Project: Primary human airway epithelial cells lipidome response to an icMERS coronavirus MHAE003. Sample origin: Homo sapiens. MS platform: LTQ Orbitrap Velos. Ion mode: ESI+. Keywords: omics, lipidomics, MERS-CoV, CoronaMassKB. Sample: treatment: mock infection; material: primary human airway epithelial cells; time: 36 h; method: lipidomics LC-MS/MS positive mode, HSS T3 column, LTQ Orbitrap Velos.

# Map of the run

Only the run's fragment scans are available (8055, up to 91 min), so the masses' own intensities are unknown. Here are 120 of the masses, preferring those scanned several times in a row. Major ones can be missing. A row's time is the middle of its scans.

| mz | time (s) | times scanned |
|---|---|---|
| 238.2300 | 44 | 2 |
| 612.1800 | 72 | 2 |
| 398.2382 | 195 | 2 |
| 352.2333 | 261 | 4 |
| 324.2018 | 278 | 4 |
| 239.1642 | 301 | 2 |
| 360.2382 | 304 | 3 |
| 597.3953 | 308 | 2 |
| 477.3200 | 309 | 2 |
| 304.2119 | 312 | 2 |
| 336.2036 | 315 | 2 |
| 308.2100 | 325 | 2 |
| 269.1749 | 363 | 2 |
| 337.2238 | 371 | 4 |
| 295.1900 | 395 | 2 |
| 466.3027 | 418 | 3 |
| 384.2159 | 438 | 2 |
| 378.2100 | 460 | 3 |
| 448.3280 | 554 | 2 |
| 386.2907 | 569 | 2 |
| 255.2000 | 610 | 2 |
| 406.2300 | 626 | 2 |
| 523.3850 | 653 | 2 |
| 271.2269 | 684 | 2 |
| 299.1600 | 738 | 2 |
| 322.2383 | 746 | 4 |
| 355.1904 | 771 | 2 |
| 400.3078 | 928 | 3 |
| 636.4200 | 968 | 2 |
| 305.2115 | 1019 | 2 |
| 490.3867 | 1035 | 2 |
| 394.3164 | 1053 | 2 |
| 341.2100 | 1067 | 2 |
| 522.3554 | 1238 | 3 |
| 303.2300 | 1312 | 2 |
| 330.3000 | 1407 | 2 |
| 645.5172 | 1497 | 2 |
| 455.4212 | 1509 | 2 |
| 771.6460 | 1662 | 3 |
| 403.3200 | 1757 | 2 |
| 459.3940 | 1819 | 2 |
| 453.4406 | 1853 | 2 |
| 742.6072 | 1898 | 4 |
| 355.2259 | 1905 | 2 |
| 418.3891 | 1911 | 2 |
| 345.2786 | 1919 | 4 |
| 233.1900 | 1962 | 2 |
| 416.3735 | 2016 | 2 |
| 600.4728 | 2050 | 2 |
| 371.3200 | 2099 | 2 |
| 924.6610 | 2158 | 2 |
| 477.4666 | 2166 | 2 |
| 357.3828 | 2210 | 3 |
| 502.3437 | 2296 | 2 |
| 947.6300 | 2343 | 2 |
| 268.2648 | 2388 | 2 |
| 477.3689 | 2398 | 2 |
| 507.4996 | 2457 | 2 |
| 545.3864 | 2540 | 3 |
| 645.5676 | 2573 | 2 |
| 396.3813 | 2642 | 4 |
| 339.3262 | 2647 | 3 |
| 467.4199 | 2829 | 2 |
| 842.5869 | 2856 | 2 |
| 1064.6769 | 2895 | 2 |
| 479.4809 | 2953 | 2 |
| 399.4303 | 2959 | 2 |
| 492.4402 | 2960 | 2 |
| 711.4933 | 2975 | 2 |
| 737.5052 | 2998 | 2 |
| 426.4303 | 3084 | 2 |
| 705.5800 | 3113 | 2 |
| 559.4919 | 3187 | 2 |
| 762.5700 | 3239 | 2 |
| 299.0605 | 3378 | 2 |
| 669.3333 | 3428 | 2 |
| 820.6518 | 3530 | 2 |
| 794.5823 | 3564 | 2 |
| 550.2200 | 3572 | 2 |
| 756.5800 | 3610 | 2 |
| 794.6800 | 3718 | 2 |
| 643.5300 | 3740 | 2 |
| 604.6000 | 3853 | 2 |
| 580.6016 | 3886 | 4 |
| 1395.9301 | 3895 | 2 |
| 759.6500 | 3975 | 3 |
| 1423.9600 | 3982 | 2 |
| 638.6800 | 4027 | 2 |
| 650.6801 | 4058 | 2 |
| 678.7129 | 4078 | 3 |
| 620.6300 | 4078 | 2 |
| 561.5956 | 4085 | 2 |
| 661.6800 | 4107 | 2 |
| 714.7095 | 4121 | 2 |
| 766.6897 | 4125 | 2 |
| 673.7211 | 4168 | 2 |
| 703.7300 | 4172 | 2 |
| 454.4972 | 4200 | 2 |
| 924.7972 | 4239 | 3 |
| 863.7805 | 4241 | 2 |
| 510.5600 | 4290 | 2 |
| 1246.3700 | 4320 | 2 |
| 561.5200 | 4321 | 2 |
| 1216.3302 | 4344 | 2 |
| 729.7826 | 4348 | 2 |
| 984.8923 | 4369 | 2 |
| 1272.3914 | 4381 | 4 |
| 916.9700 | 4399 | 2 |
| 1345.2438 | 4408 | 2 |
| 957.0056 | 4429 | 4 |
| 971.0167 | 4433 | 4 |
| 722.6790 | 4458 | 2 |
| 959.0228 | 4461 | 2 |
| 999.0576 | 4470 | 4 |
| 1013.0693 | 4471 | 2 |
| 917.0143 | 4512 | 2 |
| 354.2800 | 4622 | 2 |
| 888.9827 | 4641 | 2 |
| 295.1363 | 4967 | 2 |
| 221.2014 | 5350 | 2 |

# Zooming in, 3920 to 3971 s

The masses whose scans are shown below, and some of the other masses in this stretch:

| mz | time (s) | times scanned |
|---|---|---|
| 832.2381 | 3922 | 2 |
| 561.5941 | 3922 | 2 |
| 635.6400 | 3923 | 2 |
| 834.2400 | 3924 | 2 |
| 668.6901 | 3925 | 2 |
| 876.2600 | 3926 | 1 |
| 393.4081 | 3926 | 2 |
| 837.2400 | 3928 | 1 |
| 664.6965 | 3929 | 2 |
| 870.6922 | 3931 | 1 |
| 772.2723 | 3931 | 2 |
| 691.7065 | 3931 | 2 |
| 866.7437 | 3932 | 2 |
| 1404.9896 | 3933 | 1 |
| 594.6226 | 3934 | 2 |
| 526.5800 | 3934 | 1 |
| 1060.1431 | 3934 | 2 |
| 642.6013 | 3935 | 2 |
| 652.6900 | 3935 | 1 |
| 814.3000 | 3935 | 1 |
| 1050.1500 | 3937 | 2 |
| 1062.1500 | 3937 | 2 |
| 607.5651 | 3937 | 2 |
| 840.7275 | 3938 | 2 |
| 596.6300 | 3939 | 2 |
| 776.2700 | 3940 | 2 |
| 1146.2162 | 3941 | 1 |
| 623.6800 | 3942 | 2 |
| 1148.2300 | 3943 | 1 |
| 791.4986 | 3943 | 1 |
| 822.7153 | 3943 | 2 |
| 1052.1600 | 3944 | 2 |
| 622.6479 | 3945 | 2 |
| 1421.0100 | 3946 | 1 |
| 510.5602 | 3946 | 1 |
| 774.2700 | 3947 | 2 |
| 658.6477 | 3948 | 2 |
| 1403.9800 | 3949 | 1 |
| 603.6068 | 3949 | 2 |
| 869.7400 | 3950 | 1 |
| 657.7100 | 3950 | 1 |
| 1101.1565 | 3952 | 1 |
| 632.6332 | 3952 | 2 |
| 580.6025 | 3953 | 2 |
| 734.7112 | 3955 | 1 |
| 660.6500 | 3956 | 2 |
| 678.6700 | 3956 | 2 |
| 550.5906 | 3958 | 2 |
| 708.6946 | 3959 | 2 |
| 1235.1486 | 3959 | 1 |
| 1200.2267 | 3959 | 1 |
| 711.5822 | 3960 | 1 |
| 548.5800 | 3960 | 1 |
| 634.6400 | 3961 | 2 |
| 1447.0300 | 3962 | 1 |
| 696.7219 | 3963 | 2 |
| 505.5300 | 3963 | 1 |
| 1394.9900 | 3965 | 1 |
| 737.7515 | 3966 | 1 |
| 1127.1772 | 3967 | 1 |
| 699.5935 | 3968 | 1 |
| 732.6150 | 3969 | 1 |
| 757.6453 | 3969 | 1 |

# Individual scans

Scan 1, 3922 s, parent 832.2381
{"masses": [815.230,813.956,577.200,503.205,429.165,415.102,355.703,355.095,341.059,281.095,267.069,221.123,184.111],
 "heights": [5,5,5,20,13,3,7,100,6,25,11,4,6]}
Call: Reads as siloxane background ion. This scan alone may not settle the call.

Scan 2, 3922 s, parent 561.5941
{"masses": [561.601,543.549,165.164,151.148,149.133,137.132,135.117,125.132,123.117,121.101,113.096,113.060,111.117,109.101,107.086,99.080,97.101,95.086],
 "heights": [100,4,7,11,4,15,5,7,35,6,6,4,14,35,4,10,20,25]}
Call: By mass alone: 165.164 C12H21+, 151.148 C11H19+, 149.133 C11H17+, 137.132 C10H17+, 135.117 C10H15+, 125.132 C9H17+, 123.117 C9H15+, 121.101 C9H13+, 111.117 C8H15+, 109.101 C8H13+, 107.086 C8H11+, 97.101 C7H13+, 95.086 C7H11+. Tentative formulas, best first: C39H77O+, score 0.36. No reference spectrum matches.

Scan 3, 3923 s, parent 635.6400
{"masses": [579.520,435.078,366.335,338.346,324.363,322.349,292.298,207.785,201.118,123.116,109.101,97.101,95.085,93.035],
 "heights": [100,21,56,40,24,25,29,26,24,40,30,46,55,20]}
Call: By mass alone: 123.116 C9H15+, 109.101 C8H13+, 97.101 C7H13+, 95.085 C7H11+. No confident formula. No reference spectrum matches.

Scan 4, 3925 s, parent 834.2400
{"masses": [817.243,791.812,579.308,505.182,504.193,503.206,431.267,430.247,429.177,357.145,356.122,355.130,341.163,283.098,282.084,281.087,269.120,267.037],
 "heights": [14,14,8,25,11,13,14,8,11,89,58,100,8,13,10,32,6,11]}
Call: Reads as siloxane background ion. This scan alone may not settle the call.

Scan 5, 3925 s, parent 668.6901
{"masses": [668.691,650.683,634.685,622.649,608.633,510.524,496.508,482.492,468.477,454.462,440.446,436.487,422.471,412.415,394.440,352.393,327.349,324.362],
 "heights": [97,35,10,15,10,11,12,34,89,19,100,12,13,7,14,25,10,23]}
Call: Ion formula probably C43H90NO3+.
Fragment ions:
- 668.691 C43H90NO3+ (precursor)
- 650.683 C43H88NO2+ (loss of H2O)
- 622.649 C41H84NO2+ (loss of C2H6O)
- 608.633 C40H82NO2+ (loss of C3H8O)
- 510.524 C33H68NO2+
- 496.508 C32H66NO2+
- 482.492 C31H64NO2+
- 468.477 C30H62NO2+
- 454.462 C29H60NO2+
- 440.446 C28H58NO2+
- 436.487 C30H62N+
- 422.471 C29H60N+
- 412.415 C26H54NO2+
- 394.440 C27H56N+
- 352.393 C24H50N+
- 324.362 C22H46N+

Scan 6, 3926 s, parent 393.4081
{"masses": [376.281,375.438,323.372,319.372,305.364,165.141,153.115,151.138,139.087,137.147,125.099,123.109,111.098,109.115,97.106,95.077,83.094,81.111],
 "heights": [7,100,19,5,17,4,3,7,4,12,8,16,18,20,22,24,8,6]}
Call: The ion is C27H53O+. This scan alone may not settle the call. Much of the strong signal is not assigned to this ion.

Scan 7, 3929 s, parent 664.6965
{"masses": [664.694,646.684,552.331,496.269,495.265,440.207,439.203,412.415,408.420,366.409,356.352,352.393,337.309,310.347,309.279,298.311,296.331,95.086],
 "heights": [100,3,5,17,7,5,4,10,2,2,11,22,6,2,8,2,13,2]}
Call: Mass differences fit H2O to 646.684. By mass alone: 95.086 C7H11+. No confident formula. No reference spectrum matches.

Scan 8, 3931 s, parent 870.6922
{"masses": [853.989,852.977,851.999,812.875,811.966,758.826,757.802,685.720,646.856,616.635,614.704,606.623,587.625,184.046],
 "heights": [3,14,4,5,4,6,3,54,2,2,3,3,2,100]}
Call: Ion formula probably C50H97NO8P+.

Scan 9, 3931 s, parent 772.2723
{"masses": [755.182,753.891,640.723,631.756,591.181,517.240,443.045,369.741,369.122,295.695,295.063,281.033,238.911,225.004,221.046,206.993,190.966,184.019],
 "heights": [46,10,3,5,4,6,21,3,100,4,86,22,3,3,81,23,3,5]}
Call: Reads as siloxane background ion. This scan alone may not settle the call.

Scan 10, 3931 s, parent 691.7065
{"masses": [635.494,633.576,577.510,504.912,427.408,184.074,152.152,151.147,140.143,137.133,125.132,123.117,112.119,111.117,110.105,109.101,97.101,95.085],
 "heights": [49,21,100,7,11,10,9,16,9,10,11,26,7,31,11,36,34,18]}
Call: By mass alone: 140.143 C9H18N+, 137.133 C10H17+, 125.132 C9H17+, 123.117 C9H15+, 111.117 C8H15+, 109.101 C8H13+, 97.101 C7H13+, 95.085 C7H11+. No confident formula. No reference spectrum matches.

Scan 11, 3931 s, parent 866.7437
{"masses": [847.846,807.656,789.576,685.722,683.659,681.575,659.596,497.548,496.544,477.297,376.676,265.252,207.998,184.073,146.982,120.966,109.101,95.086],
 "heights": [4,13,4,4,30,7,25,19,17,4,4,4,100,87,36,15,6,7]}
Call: By mass alone: 109.101 C8H13+, 95.086 C7H11+. No confident formula. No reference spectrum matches.

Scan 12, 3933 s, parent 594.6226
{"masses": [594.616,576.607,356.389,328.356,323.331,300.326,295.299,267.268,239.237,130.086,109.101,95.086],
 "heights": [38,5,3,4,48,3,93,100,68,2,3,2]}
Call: Reads as inorganic or metal-containing ion. This scan alone may not settle the call.

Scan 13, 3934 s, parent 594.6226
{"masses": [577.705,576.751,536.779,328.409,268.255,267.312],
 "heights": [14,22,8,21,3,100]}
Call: Reads as inorganic or metal-containing ion. This scan alone may not settle the call.

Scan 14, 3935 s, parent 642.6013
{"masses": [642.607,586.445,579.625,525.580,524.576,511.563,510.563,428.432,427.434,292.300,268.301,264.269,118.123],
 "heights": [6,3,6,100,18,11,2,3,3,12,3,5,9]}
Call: Ion formula probably C39H80NO5+. This scan alone may not settle the call.

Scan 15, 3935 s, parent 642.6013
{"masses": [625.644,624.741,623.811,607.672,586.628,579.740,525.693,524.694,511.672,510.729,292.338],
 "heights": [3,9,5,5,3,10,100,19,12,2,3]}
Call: Ion formula probably C39H80NO5+. Much of the strong signal is not assigned to this ion.

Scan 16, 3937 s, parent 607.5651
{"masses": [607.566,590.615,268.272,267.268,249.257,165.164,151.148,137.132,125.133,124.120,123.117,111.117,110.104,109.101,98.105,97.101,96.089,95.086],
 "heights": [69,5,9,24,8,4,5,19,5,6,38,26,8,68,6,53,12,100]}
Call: The ion is C39H75O4+. Class: Glycerolipids.
Fragment ions:
- 607.566 C39H75O4+ (precursor)
- 267.268 C18H35O+
- 249.257 C18H33+
- 151.148 C11H19+
- 137.132 C10H17+
- 125.133 C9H17+
- 123.117 C9H15+
- 111.117 C8H15+
- 109.101 C8H13+
- 97.101 C7H13+
- 95.086 C7H11+

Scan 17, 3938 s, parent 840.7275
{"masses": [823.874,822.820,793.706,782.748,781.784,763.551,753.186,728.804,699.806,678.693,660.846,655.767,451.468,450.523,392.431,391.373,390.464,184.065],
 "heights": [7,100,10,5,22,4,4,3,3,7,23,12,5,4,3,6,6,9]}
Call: Ion formula probably C50H98NO8+. Much of the strong signal is not assigned to this ion.

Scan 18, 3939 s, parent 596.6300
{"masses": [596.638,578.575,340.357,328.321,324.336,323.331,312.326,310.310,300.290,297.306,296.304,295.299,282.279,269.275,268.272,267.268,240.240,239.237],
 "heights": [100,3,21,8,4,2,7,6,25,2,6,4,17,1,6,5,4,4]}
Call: Reads as inorganic or metal-containing ion. This scan alone may not settle the call.

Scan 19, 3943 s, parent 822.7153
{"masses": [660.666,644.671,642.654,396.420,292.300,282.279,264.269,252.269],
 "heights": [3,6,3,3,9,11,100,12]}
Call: Tentatively the lipid HexCer 44:1;O2 (C50H97NO8, [M+H-H2O]+).
Fragment ions:
- 644.671 C44H86NO+
- 292.300 C20H38N+
- 282.279 C18H36NO+
- 264.269 C18H34N+
- 252.269 C17H34N+

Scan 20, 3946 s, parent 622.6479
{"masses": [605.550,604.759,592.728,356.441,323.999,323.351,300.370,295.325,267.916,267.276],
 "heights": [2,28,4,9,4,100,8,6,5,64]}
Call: Ion formula probably C41H84NO2+. This scan alone may not settle the call. Much of the strong signal is not assigned to this ion.

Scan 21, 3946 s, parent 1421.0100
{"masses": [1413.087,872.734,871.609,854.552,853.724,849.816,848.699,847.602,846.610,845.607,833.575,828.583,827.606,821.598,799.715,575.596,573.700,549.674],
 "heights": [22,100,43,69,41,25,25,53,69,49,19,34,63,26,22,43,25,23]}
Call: Ion formula probably C77H148NO17P2+. This ion alone may not settle the call. Much of the strong signal is not assigned to this ion.

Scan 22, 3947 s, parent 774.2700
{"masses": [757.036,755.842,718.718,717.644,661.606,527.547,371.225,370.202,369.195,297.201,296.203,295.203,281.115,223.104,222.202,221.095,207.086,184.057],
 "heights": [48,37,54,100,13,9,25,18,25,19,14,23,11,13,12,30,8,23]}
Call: Reads as siloxane background ion. This scan alone may not settle the call.

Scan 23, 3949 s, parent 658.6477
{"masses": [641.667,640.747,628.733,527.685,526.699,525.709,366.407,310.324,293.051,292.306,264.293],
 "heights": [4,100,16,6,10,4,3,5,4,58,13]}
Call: Ion formula probably C44H84NO2+. Much of the strong signal is not assigned to this ion.

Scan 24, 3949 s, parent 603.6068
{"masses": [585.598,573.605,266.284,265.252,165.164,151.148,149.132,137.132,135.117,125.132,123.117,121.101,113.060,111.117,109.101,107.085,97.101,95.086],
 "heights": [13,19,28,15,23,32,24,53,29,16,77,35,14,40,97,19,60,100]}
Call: The ion is best explained as C41H79O2+.
Fragment ions:
- 585.598 C41H77O+ (loss of H2O)
- 265.252 C18H33O+
- 165.164 C12H21+
- 151.148 C11H19+
- 149.132 C11H17+
- 137.132 C10H17+
- 135.117 C10H15+
- 125.132 C9H17+
- 123.117 C9H15+
- 121.101 C9H13+
- 113.060 C6H9O2+
- 111.117 C8H15+
- 109.101 C8H13+
- 107.085 C8H11+
- 97.101 C7H13+
- 95.086 C7H11+

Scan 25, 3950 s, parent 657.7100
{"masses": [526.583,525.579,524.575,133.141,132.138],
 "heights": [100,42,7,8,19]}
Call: Reads as inorganic or metal-containing ion.

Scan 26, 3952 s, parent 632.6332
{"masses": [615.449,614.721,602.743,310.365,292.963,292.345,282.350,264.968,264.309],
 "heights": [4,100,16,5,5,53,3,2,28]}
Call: Reads as inorganic or metal-containing ion.

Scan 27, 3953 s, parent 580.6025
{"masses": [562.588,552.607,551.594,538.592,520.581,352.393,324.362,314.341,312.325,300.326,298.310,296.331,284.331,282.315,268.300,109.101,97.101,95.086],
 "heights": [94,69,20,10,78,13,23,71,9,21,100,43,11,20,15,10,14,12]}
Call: Ion C38H78NO2+, likely [M+H]+ of C38H77NO2; structure open.
Fragment ions:
- 562.588 C38H76NO+ (loss of H2O)
- 552.607 C37H78NO+ (loss of CO)
- 538.592 C36H76NO+ (loss of C2H2O)
- 520.581 C36H74N+ (loss of C2H4O2)
- 352.393 C24H50N+
- 324.362 C22H46N+
- 314.341 C20H44NO+
- 312.325 C20H42NO+
- 300.326 C19H42NO+
- 298.310 C19H40NO+
- 296.331 C20H42N+
- 284.331 C19H42N+
- 282.315 C19H40N+
- 268.300 C18H38N+
- 109.101 C8H13+
- 97.101 C7H13+
- 95.086 C7H11+

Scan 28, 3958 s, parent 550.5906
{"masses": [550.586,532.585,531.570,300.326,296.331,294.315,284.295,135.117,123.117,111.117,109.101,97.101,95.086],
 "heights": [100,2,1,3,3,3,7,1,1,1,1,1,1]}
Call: Tentative formulas, best first: C37H76NO+, score 0.89. If right, neutral C37H75NO, [M+H]+. Assuming C37H76NO+: assigned ions: 532.585 C37H74N+, 300.326 C19H42NO+, 296.331 C20H42N+, 294.315 C20H40N+, 284.295 C18H38NO+, 135.117 C10H15+, 123.117 C9H15+, 111.117 C8H15+, 109.101 C8H13+, 97.101 C7H13+, 95.086 C7H11+. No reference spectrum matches.

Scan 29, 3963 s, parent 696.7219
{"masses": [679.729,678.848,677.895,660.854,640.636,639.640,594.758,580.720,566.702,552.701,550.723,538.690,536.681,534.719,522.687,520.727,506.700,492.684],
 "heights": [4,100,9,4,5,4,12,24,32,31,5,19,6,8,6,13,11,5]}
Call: Reads as inorganic or metal-containing ion. This scan alone may not settle the call.

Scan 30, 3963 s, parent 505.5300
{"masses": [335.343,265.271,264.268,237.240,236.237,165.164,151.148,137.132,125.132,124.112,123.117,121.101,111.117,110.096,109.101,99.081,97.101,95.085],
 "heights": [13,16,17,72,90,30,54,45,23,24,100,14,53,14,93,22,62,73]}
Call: Ion C35H69O+, likely [M+H]+ of C35H68O; structure open.
Possible structures for C35H68O [M+H]+ (probability):
- 0.07 pentatriacont-26-en-2-one, CCCCCCCCC=CCCCCCCCCCCCCCCCCCCCCCCCC(C)=O
- 0.06 pentatriacont-9-en-18-one, CCCCCCCCC=CCCCCCCCC(=O)CCCCCCCCCCCCCCCCC
- 0.87 something else
Fragment ions:
- 165.164 C12H21+
- 151.148 C11H19+
- 137.132 C10H17+
- 125.132 C9H17+
- 123.117 C9H15+
- 121.101 C9H13+
- 111.117 C8H15+
- 109.101 C8H13+
- 99.081 C6H11O+
- 97.101 C7H13+
- 95.085 C7H11+

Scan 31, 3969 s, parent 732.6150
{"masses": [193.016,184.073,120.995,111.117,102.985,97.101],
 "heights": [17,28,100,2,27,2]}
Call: Ion formula probably C42H86NO6S+.
Possible structures for C42H82O6S [M+NH4]+ (probability):
- 0.24 octadecyl 3-(3-octadecoxy-3-oxopropyl)sulfonylpropanoate, CCCCCCCCCCCCCCCCCCOC(=O)CCS(=O)(=O)CCC(=O)OCCCCCCCCCCCCCCCCCC
- 0.76 something else
Fragment ions:
- 193.016 C6H9O5S+
- 120.995 C3H5O3S+
- 102.985 C3H3O2S+

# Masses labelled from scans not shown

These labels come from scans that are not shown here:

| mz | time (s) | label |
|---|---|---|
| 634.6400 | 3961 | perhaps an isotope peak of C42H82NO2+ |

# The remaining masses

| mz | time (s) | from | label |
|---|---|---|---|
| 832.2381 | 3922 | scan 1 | probably a siloxane background ion |
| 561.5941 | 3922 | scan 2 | no label |
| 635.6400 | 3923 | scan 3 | no label |
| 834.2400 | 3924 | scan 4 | probably a siloxane background ion |
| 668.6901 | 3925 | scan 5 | tentatively C43H90NO3+ |
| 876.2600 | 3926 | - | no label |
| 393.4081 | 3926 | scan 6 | probably C27H53O+ (the spectrum may be mixed) |
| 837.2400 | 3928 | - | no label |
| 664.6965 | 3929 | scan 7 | no label |
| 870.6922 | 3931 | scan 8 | tentatively C50H97NO8P+ |
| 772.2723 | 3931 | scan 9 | probably a siloxane background ion |
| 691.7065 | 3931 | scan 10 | no label |
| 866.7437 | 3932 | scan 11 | no label |
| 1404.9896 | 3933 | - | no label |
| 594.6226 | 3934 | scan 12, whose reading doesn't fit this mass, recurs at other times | no label (perhaps background, or a peak's tail) |
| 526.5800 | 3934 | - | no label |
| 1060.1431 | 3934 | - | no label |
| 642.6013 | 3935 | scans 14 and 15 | tentatively C39H80NO5+ |
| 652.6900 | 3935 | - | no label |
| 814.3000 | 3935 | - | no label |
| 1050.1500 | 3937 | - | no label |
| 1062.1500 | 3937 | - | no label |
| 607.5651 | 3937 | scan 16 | C39H75O4+ |
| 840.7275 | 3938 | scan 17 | tentatively C50H98NO8+ (the spectrum may be mixed) |
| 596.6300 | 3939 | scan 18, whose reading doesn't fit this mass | no label |
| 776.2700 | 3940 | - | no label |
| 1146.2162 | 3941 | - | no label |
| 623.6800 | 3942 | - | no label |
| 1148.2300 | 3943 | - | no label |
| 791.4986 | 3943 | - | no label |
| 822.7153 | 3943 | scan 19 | tentatively HexCer 44:1;O2, C50H97NO8 [M+H-H2O]+ |
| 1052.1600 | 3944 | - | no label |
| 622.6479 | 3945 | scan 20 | tentatively C41H84NO2+ (the spectrum may be mixed) |
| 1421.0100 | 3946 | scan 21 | tentatively C77H148NO17P2+ (the spectrum may be mixed) |
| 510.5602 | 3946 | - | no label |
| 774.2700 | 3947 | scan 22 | probably a siloxane background ion |
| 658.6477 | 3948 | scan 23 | tentatively C44H84NO2+ (the spectrum may be mixed) |
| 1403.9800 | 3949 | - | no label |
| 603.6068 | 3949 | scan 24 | C41H79O2+ |
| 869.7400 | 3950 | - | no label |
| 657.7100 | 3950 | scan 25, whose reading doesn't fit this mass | no label |
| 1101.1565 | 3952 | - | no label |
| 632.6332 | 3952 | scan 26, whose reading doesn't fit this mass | no label |
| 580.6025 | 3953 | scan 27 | probably C38H77NO2 [M+H]+ |
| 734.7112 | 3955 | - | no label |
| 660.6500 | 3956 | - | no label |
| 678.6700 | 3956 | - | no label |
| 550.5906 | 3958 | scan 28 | no label |
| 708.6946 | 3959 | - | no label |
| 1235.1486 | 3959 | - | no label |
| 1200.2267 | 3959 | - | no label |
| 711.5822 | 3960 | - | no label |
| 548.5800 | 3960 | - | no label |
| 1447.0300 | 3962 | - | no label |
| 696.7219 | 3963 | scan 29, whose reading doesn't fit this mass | no label |
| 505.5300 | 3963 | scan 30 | probably C35H68O [M+H]+ |
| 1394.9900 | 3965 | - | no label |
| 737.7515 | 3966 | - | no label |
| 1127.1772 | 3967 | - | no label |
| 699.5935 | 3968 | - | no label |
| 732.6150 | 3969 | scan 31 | tentatively C42H86NO6S+ |
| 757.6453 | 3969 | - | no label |